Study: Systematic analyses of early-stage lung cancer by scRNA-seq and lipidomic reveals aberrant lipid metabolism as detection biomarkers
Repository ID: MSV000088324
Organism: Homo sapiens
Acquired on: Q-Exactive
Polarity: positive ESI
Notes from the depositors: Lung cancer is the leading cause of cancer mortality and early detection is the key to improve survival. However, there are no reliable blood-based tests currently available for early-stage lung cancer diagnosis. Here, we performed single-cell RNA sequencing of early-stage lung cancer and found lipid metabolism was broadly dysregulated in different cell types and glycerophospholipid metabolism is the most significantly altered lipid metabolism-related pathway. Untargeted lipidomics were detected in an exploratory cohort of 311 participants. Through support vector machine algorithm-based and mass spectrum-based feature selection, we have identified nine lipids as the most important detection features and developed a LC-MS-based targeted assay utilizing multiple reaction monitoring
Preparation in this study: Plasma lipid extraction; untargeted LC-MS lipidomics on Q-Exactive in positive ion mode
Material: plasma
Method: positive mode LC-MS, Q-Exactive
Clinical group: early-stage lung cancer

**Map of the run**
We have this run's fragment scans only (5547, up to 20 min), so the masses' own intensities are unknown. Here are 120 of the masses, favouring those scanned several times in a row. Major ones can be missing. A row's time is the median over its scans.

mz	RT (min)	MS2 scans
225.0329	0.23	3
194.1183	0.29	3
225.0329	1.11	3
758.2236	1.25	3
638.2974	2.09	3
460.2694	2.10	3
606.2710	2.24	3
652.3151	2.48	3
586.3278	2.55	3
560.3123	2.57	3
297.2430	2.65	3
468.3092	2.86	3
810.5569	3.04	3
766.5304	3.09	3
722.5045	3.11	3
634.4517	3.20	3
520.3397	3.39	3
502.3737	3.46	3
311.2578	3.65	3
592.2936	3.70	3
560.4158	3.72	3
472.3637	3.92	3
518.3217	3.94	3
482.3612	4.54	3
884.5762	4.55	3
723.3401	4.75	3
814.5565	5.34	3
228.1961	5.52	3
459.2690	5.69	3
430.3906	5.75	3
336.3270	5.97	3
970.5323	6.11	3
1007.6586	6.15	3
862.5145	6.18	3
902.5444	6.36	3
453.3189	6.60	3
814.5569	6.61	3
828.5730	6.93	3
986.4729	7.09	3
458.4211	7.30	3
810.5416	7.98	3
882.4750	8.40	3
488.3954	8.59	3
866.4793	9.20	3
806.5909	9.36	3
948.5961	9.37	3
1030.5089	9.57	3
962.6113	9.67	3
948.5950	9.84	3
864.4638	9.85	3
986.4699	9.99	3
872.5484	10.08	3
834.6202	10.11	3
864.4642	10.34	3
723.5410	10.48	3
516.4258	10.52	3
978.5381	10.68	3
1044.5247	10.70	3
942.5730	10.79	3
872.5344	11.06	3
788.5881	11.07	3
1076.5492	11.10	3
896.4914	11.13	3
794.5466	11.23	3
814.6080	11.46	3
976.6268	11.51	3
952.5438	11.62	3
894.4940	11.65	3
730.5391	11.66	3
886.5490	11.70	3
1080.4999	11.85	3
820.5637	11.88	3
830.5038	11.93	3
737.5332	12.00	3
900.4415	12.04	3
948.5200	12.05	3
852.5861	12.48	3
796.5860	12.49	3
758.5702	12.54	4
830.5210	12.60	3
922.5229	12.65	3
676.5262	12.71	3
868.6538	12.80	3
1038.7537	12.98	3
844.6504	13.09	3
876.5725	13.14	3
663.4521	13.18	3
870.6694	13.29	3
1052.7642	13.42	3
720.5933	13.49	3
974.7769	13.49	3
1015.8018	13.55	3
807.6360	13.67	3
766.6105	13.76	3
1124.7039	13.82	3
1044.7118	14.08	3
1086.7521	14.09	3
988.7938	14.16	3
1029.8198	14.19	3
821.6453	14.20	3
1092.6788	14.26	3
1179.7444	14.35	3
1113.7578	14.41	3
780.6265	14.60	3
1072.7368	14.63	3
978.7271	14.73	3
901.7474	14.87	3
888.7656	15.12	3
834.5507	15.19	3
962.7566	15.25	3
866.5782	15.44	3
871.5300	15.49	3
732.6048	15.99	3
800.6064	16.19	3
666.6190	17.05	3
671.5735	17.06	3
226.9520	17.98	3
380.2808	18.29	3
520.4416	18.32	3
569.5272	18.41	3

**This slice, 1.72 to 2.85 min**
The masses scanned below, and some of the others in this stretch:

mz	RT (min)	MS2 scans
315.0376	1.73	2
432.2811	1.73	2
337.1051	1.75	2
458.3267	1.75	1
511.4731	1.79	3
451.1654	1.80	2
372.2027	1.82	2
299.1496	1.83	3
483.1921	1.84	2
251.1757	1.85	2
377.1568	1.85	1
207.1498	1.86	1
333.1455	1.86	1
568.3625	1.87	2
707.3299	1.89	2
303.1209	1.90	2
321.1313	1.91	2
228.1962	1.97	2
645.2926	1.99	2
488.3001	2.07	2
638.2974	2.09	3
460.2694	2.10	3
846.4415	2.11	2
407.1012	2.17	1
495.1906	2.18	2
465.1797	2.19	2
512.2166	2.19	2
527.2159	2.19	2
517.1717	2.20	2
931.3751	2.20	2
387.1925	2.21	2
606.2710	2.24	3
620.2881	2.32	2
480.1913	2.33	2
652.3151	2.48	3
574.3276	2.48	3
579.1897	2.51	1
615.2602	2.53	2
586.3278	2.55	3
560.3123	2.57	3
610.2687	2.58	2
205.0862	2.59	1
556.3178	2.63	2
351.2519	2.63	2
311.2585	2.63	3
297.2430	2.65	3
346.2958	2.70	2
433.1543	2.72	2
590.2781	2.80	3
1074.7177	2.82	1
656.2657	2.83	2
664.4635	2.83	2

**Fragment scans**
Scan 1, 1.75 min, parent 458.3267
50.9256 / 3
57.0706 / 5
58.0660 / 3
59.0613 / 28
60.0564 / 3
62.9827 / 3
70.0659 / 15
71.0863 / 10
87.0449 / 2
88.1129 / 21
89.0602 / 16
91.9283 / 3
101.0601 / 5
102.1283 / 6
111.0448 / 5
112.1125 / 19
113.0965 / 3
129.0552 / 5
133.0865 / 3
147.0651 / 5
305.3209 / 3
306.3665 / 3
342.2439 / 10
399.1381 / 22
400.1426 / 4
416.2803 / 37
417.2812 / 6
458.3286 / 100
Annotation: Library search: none. No formula scored well. Mass differences fit C3H6 to 416.2803. By mass alone: 112.1125 C7H14N+, 102.1283 C6H16N+, 89.0602 C4H9O2+, 88.1129 C5H14N+, 87.0449 C4H7O2+, 71.0863 C5H11+, 70.0659 C4H8N+, 59.0613 C2H7N2+, 58.0660 C3H8N+, 57.0706 C4H9+.

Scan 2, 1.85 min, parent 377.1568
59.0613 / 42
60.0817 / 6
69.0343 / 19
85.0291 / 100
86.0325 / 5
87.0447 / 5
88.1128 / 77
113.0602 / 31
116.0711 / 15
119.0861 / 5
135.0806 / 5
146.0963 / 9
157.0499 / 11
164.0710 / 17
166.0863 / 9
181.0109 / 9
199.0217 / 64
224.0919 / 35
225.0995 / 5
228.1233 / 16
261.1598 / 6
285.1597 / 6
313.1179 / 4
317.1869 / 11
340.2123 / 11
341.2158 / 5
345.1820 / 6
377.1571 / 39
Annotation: Likely formula C18H26O7 ([M+Na]+, ion C18H26NaO7+). Another ion of the same compound would help confirm this. Estimated probability 0.91.
Annotated peaks: 69.0343 C4H5O+ | 85.0291 C4H5O2+ | 87.0447 C4H7O2+ | 113.0602 C6H9O2+ | 119.0861 C9H11+ | 135.0806 C9H11O+ | 157.0499 C7H9O4+ | 181.0109 C6H6NaO5+ (C12H20O2 lost) | 199.0217 C6H8NaO6+ (C12H18O lost) | 225.0995 C8H17O7+ (C10H9Na lost) | 377.1571 C18H26NaO7+ (precursor)

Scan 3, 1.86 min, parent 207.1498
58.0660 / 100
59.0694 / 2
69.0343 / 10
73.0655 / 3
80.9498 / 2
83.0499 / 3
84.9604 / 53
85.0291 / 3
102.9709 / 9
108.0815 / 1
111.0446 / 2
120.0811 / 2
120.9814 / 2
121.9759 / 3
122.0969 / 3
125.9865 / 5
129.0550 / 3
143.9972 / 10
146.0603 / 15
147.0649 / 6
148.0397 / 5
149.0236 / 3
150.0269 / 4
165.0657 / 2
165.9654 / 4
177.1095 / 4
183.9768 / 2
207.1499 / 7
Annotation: Likely formula C12H18N2O ([M+H]+, ion C12H19N2O+). Estimated probability 0.94.
Possible structures for C12H18N2O [M+H]+ (probability): Norlidocaine, CCNCC(=O)Nc1c(C)cccc1C (0.24) | 2-amino-2',6'-butyroxylidide, CCC(N)C(=O)Nc1c(C)cccc1C (0.04) | 2-(dimethylamino)-N-(2,6-dimethylphenyl)acetamide, Cc1cccc(C)c1NC(=O)CN(C)C (0.04) | other (0.68)
Annotated peaks: 58.0660 C3H8N+ (C9H11NO lost) | 69.0343 C4H5O+ (C8H14N2 lost) | 207.1499 C12H19N2O+ (precursor)

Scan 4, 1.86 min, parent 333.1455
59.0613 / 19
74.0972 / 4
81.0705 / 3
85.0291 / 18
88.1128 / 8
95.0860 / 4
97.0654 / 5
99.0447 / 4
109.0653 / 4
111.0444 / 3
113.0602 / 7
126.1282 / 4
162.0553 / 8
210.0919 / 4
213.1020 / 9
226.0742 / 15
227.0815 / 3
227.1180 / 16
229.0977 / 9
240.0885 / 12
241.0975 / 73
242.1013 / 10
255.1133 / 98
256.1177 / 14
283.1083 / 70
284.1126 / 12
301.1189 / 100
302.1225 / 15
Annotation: Likely formula C17H20N2O5 ([M+H]+, ion C17H21N2O5+). Estimated probability 0.94.
Annotated peaks: 59.0613 C2H7N2+ | 74.0972 C4H12N+ | 85.0291 C4H5O2+ | 88.1128 C5H14N+ | 95.0860 C7H11+ | 97.0654 C6H9O+ | 113.0602 C6H9O2+ | 162.0553 C9H8NO2+ (C8H13NO3 lost) | 210.0919 C14H12NO+ (C3H9NO4 lost) | 213.1020 C13H13N2O+ (C4H8O4 lost) | 227.1180 C14H15N2O+ (C3H6O4 lost) | 229.0977 C13H13N2O2+ (C4H8O3 lost) | 240.0885 C11H14NO5+ (C6H7N lost) | 241.0975 C14H13N2O2+ (C3H8O3 lost) | 255.1133 C15H15N2O2+ (C2H6O3 lost) | 283.1083 C16H15N2O3+ | 301.1189 C16H17N2O4+ (CH4O lost)

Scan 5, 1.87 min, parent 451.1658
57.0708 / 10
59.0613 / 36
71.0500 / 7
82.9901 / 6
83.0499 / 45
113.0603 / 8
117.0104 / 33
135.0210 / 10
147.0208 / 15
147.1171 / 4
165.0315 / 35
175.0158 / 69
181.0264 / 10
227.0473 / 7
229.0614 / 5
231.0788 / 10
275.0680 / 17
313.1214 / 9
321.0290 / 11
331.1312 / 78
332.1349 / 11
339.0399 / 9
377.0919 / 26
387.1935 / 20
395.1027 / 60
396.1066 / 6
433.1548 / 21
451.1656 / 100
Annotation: Ion formula probably C19H33O8P2+. Estimated probability 0.61.
Annotated peaks: 57.0708 C4H9+ | 71.0500 C4H7O+ | 82.9901 H4O3P+ | 83.0499 C5H7O+ | 113.0603 C6H9O2+ | 135.0210 C4H8O3P+ | 147.0208 C5H8O3P+ | 147.1171 C11H15+ | 165.0315 C5H10O4P+ | 175.0158 C6H8O4P+ | 181.0264 C5H10O5P+ | 227.0473 C10H12O4P+ | 231.0788 C10H16O4P+ | 313.1214 C15H22O5P+ (C4H11O3P lost) | 321.0290 C11H15O7P2+ (C8H18O lost) | 339.0399 C11H17O8P2+ (C8H16 lost) | 377.0919 C15H23O7P2+ (C4H10O lost) | 395.1027 C15H25O8P2+ (C4H8 lost) | 433.1548 C19H31O7P2+ (H2O lost) | 451.1656 C19H33O8P2+ (precursor)

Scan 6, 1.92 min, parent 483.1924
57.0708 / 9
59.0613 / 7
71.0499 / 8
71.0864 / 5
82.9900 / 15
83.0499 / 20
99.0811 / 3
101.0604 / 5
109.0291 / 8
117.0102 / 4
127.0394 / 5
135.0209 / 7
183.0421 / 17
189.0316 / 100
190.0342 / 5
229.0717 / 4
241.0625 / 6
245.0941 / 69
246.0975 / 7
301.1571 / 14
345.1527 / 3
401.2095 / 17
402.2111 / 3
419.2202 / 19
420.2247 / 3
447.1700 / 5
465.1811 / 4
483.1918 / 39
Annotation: Reads as metal adduct ion. Estimated probability 0.58.

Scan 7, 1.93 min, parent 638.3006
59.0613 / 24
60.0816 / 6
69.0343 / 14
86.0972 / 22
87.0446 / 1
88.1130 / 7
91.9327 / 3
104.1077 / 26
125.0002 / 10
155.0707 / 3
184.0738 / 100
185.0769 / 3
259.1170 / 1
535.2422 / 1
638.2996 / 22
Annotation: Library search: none. No formula scored well. By mass alone: 104.1077 C5H14NO+, 88.1130 C5H14N+, 86.0972 C5H12N+, 60.0816 C3H10N+, 59.0613 C2H7N2+.

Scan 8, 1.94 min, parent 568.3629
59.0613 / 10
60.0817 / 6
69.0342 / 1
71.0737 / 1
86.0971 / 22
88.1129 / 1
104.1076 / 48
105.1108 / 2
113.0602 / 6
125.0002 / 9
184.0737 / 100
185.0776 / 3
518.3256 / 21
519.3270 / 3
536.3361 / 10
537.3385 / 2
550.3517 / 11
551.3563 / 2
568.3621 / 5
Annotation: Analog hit: LPC 18:1 | [M]+ | delta +46.0055 | +CH2O2. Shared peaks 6, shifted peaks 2. That gives C27H55NO9P+. Treat the relationship as a lead only.
Annotated peaks: 60.0817 C3H10N+ | 86.0971 C5H12N+ | 104.1076 C5H14NO+ | 113.0602 C6H9O2+ | 125.0002 C2H6O4P+ | 550.3517 C27H53NO8P+ (H2O lost) | 568.3621 C27H55NO9P+ (precursor)

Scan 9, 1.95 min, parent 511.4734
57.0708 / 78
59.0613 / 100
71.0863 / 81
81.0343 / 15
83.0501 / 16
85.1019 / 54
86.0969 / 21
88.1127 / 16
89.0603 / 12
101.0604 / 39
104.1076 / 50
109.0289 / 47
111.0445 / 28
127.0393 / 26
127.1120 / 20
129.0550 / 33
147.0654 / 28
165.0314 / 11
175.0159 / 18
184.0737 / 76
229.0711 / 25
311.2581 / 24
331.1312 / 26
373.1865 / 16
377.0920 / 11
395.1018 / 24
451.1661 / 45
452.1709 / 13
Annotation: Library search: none. No formula scored well. By mass alone: 104.1076 C5H14NO+, 89.0603 C4H9O2+, 88.1127 C5H14N+, 86.0969 C5H12N+, 85.1019 C6H13+, 71.0863 C5H11+, 59.0613 C2H7N2+, 57.0708 C4H9+.

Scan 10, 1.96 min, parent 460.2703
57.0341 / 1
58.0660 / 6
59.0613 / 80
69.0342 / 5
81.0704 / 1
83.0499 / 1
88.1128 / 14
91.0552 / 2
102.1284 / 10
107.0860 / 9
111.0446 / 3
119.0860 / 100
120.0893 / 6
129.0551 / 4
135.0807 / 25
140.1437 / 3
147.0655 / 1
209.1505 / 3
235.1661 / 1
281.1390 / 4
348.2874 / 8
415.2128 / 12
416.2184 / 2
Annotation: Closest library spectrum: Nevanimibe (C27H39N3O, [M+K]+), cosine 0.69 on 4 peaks; too weak to name it. No formula scored well. Mass differences fit C2H7N to 415.2128. By mass alone: 119.0860 C9H11+, 107.0860 C8H11+, 102.1284 C6H16N+, 88.1128 C5H14N+, 59.0613 C2H7N2+, 58.0660 C3H8N+.

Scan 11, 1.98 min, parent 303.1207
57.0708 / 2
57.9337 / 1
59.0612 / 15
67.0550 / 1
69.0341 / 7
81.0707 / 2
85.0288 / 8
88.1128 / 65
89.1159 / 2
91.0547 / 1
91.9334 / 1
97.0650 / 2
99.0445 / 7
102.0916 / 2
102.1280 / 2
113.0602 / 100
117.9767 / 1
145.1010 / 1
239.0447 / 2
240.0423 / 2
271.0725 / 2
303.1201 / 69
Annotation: Ion formula probably C15H20NaO5+. Another ion of the same compound would help confirm this. Estimated probability 0.88.
Annotated peaks: 69.0341 C4H5O+ | 85.0288 C4H5O2+ | 99.0445 C5H7O2+ | 113.0602 C6H9O2+ (C9H11NaO3 lost) | 303.1201 C15H20NaO5+ (precursor)

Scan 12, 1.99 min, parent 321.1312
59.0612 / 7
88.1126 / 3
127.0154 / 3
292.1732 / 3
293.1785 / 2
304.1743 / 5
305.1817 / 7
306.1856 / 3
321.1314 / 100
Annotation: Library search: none. No formula scored well. By mass alone: 88.1126 C5H14N+, 59.0612 C2H7N2+.

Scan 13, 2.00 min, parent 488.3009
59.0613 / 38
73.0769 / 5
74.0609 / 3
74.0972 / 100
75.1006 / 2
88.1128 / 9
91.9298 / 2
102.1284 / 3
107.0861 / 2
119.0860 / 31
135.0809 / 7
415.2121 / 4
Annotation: Ion formula probably C26H43NNaO6+. Another ion of the same compound would help confirm this. Estimated probability 0.52.
Annotated peaks: 74.0972 C4H12N+ | 88.1128 C5H14N+ | 119.0860 C9H11+ | 135.0809 C9H11O+

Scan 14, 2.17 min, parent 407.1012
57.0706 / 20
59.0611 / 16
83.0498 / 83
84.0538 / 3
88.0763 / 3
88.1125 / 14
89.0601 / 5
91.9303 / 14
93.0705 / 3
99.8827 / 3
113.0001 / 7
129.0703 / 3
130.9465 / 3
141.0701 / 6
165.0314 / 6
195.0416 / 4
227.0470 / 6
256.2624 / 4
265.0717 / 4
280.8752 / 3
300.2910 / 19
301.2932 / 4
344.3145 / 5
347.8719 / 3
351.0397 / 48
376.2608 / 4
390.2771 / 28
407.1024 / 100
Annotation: Ion formula probably C20H20N2NaO4S+. Another ion of the same compound would help confirm this.

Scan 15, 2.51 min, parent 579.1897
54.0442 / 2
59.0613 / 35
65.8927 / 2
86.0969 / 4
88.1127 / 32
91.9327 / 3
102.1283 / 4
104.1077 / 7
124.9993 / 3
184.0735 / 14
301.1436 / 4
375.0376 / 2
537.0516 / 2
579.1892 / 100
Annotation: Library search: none. No formula scored well. By mass alone: 104.1077 C5H14NO+, 102.1283 C6H16N+, 88.1127 C5H14N+, 86.0969 C5H12N+, 59.0613 C2H7N2+.

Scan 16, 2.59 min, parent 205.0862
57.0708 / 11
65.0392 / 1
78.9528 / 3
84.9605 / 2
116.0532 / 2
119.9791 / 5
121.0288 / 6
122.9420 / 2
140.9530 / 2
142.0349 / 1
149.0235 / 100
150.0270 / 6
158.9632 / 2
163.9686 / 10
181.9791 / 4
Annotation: [M+H-H2O]+ of C12H14O4; a weak lead is Monobutyl phthalate, CCCCOC(=O)c1ccccc1C(=O)O or something close to it. Estimated probability 0.55. Class: Benzene and substituted derivatives.
Possible structures for C12H14O4 [M+H-H2O]+ (probability): Monobutyl phthalate, CCCCOC(=O)c1ccccc1C(=O)O (0.21) | other (0.79)
Annotated peaks: 57.0708 C4H9+ (C8H4O3 lost) | 121.0288 C7H5O2+ (C5H8O lost) | 149.0235 C8H5O3+ (C4H8 lost)

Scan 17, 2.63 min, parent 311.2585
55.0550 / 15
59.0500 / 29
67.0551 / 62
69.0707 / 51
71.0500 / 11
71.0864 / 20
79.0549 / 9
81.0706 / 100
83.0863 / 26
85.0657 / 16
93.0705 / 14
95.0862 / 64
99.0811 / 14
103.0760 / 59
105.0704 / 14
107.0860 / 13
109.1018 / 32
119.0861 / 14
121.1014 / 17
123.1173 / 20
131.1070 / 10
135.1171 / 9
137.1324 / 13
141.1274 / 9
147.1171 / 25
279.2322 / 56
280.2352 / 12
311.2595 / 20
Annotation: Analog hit: FA 18:2 | [M+H]+ | delta +30.0106 | +CH2O. (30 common, 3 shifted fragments) So [M+H]+ of C19H34O3. Treat the relationship as a lead only.
Annotated peaks: 55.0550 C4H7+ | 59.0500 C3H7O+ | 67.0551 C5H7+ | 69.0707 C5H9+ | 71.0500 C4H7O+ | 71.0864 C5H11+ | 79.0549 C6H7+ | 81.0706 C6H9+ | 83.0863 C6H11+ | 85.0657 C5H9O+ | 93.0705 C7H9+ | 95.0862 C7H11+ | 99.0811 C6H11O+ | 103.0760 C5H11O2+ | 105.0704 C8H9+ | 107.0860 C8H11+ | 109.1018 C8H13+ | 119.0861 C9H11+ | 121.1014 C9H13+ (C10H22O3 lost) | 123.1173 C9H15+ (C10H20O3 lost) | 135.1171 C10H15+ (C9H20O3 lost) | 137.1324 C10H17+ (C9H18O3 lost) | 141.1274 C9H17O+ (C10H18O2 lost) | 147.1171 C11H15+ | 311.2595 C19H35O3+ (precursor)

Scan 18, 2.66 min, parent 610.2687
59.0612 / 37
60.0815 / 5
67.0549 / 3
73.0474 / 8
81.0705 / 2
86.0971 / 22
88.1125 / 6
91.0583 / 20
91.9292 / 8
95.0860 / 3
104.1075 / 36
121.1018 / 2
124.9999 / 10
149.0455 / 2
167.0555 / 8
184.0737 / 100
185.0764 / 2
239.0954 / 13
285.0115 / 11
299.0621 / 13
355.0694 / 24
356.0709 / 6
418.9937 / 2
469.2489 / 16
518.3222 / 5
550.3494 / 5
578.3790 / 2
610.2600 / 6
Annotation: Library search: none. No formula scored well. Mass differences fit C2H8NO4P to 469.2489. By mass alone: 104.1075 C5H14NO+, 88.1125 C5H14N+, 86.0971 C5H12N+, 59.0612 C2H7N2+.

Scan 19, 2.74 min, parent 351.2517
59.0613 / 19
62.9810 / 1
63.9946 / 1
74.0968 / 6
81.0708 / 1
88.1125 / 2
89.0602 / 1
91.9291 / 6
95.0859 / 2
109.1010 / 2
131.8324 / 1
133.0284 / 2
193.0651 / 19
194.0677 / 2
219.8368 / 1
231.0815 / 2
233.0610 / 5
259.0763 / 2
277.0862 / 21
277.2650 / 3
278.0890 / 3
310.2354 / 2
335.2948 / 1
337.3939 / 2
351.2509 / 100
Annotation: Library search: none. No formula scored well. By mass alone: 95.0859 C7H11+, 89.0602 C4H9O2+, 88.1125 C5H14N+, 81.0708 C6H9+, 74.0968 C4H12N+, 59.0613 C2H7N2+.

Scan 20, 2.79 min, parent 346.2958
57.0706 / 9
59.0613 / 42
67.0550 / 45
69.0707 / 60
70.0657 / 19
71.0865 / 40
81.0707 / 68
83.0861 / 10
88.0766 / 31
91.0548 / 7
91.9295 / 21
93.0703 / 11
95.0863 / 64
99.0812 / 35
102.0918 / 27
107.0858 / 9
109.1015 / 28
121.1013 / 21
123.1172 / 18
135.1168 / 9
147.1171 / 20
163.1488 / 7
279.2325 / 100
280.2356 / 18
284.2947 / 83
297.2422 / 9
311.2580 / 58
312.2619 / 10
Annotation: Ion formula C19H40NO4+; adduct and structure open. Estimated probability 0.95. Class: Fatty Acyls.
Annotated peaks: 57.0706 C4H9+ | 67.0550 C5H7+ | 69.0707 C5H9+ | 71.0865 C5H11+ | 81.0707 C6H9+ | 83.0861 C6H11+ | 91.0548 C7H7+ | 93.0703 C7H9+ | 95.0863 C7H11+ | 99.0812 C6H11O+ | 107.0858 C8H11+ | 109.1015 C8H13+ | 121.1013 C9H13+ | 123.1172 C9H15+ | 135.1168 C10H15+ | 147.1171 C11H15+ | 163.1488 C12H19+ | 279.2325 C18H31O2+ | 284.2947 C18H38NO+ (CH2O3 lost) | 297.2422 C18H33O3+ | 311.2580 C19H35O3+ (H2O + NH3 lost)

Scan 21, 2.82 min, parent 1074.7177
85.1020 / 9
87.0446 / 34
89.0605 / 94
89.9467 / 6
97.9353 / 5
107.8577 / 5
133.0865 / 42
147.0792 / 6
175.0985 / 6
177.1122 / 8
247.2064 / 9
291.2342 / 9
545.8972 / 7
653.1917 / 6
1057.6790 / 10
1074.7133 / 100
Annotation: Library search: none. No formula scored well. By mass alone: 89.0605 C4H9O2+, 87.0446 C4H7O2+, 85.1020 C6H13+.

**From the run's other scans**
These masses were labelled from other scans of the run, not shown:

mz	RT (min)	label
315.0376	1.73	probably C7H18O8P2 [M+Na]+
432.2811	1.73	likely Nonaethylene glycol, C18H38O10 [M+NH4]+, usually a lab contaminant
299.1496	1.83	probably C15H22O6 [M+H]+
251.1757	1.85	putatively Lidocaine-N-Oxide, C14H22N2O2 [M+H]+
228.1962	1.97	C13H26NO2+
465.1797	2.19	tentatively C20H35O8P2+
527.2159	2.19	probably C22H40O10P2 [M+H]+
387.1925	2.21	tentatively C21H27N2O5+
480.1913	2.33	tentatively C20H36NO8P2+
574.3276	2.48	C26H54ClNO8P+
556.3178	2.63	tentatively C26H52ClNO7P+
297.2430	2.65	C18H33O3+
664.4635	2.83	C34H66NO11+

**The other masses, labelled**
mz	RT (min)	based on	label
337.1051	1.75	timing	probably [M+K]+ of the molecule that gives 299.1496 (C15H22O6)
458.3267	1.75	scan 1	no label
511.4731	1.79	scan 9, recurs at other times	no label (perhaps background, or a peak's tail)
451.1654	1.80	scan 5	tentatively C19H33O8P2+
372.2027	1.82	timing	probably [M+NH4]+ of the molecule that gives 377.1568 (C18H26O7)
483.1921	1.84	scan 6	probably a metal adduct ion
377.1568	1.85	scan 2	probably C18H26O7 [M+Na]+
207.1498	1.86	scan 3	probably C12H18N2O [M+H]+
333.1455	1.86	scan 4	probably C17H20N2O5 [M+H]+
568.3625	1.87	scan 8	C27H55NO9P+
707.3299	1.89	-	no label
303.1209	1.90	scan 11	tentatively C15H20NaO5+
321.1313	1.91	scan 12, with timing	probably [M+Na]+ of the molecule that gives 299.1496 (C15H22O6)
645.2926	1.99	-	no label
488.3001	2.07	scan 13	tentatively C26H43NNaO6+
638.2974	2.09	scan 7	no label
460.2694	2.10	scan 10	no label
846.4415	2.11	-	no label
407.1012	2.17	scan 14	tentatively C20H20N2NaO4S+
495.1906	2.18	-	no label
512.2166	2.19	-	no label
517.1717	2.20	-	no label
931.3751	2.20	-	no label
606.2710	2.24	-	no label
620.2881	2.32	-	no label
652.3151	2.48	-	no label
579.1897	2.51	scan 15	no label
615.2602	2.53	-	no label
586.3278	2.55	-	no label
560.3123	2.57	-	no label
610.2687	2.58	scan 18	no label
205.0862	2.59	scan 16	tentatively Monobutyl phthalate or an isomer, C12H14O4 [M+H-H2O]+, usually a lab contaminant
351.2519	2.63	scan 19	no label
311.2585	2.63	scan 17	probably C19H34O3 [M+H]+
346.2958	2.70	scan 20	C19H40NO4+
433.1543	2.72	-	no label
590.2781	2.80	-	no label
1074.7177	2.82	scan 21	no label
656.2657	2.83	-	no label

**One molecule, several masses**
- At 1.83 min, 3 masses probably come from one molecule, C15H22O6: 299.1496 [M+H]+, 321.1313 [M+Na]+ and 337.1051 [M+K]+.
- At 1.85 min, 2 masses probably come from one molecule, C18H26O7: 377.1568 [M+Na]+ and 372.2027 [M+NH4]+.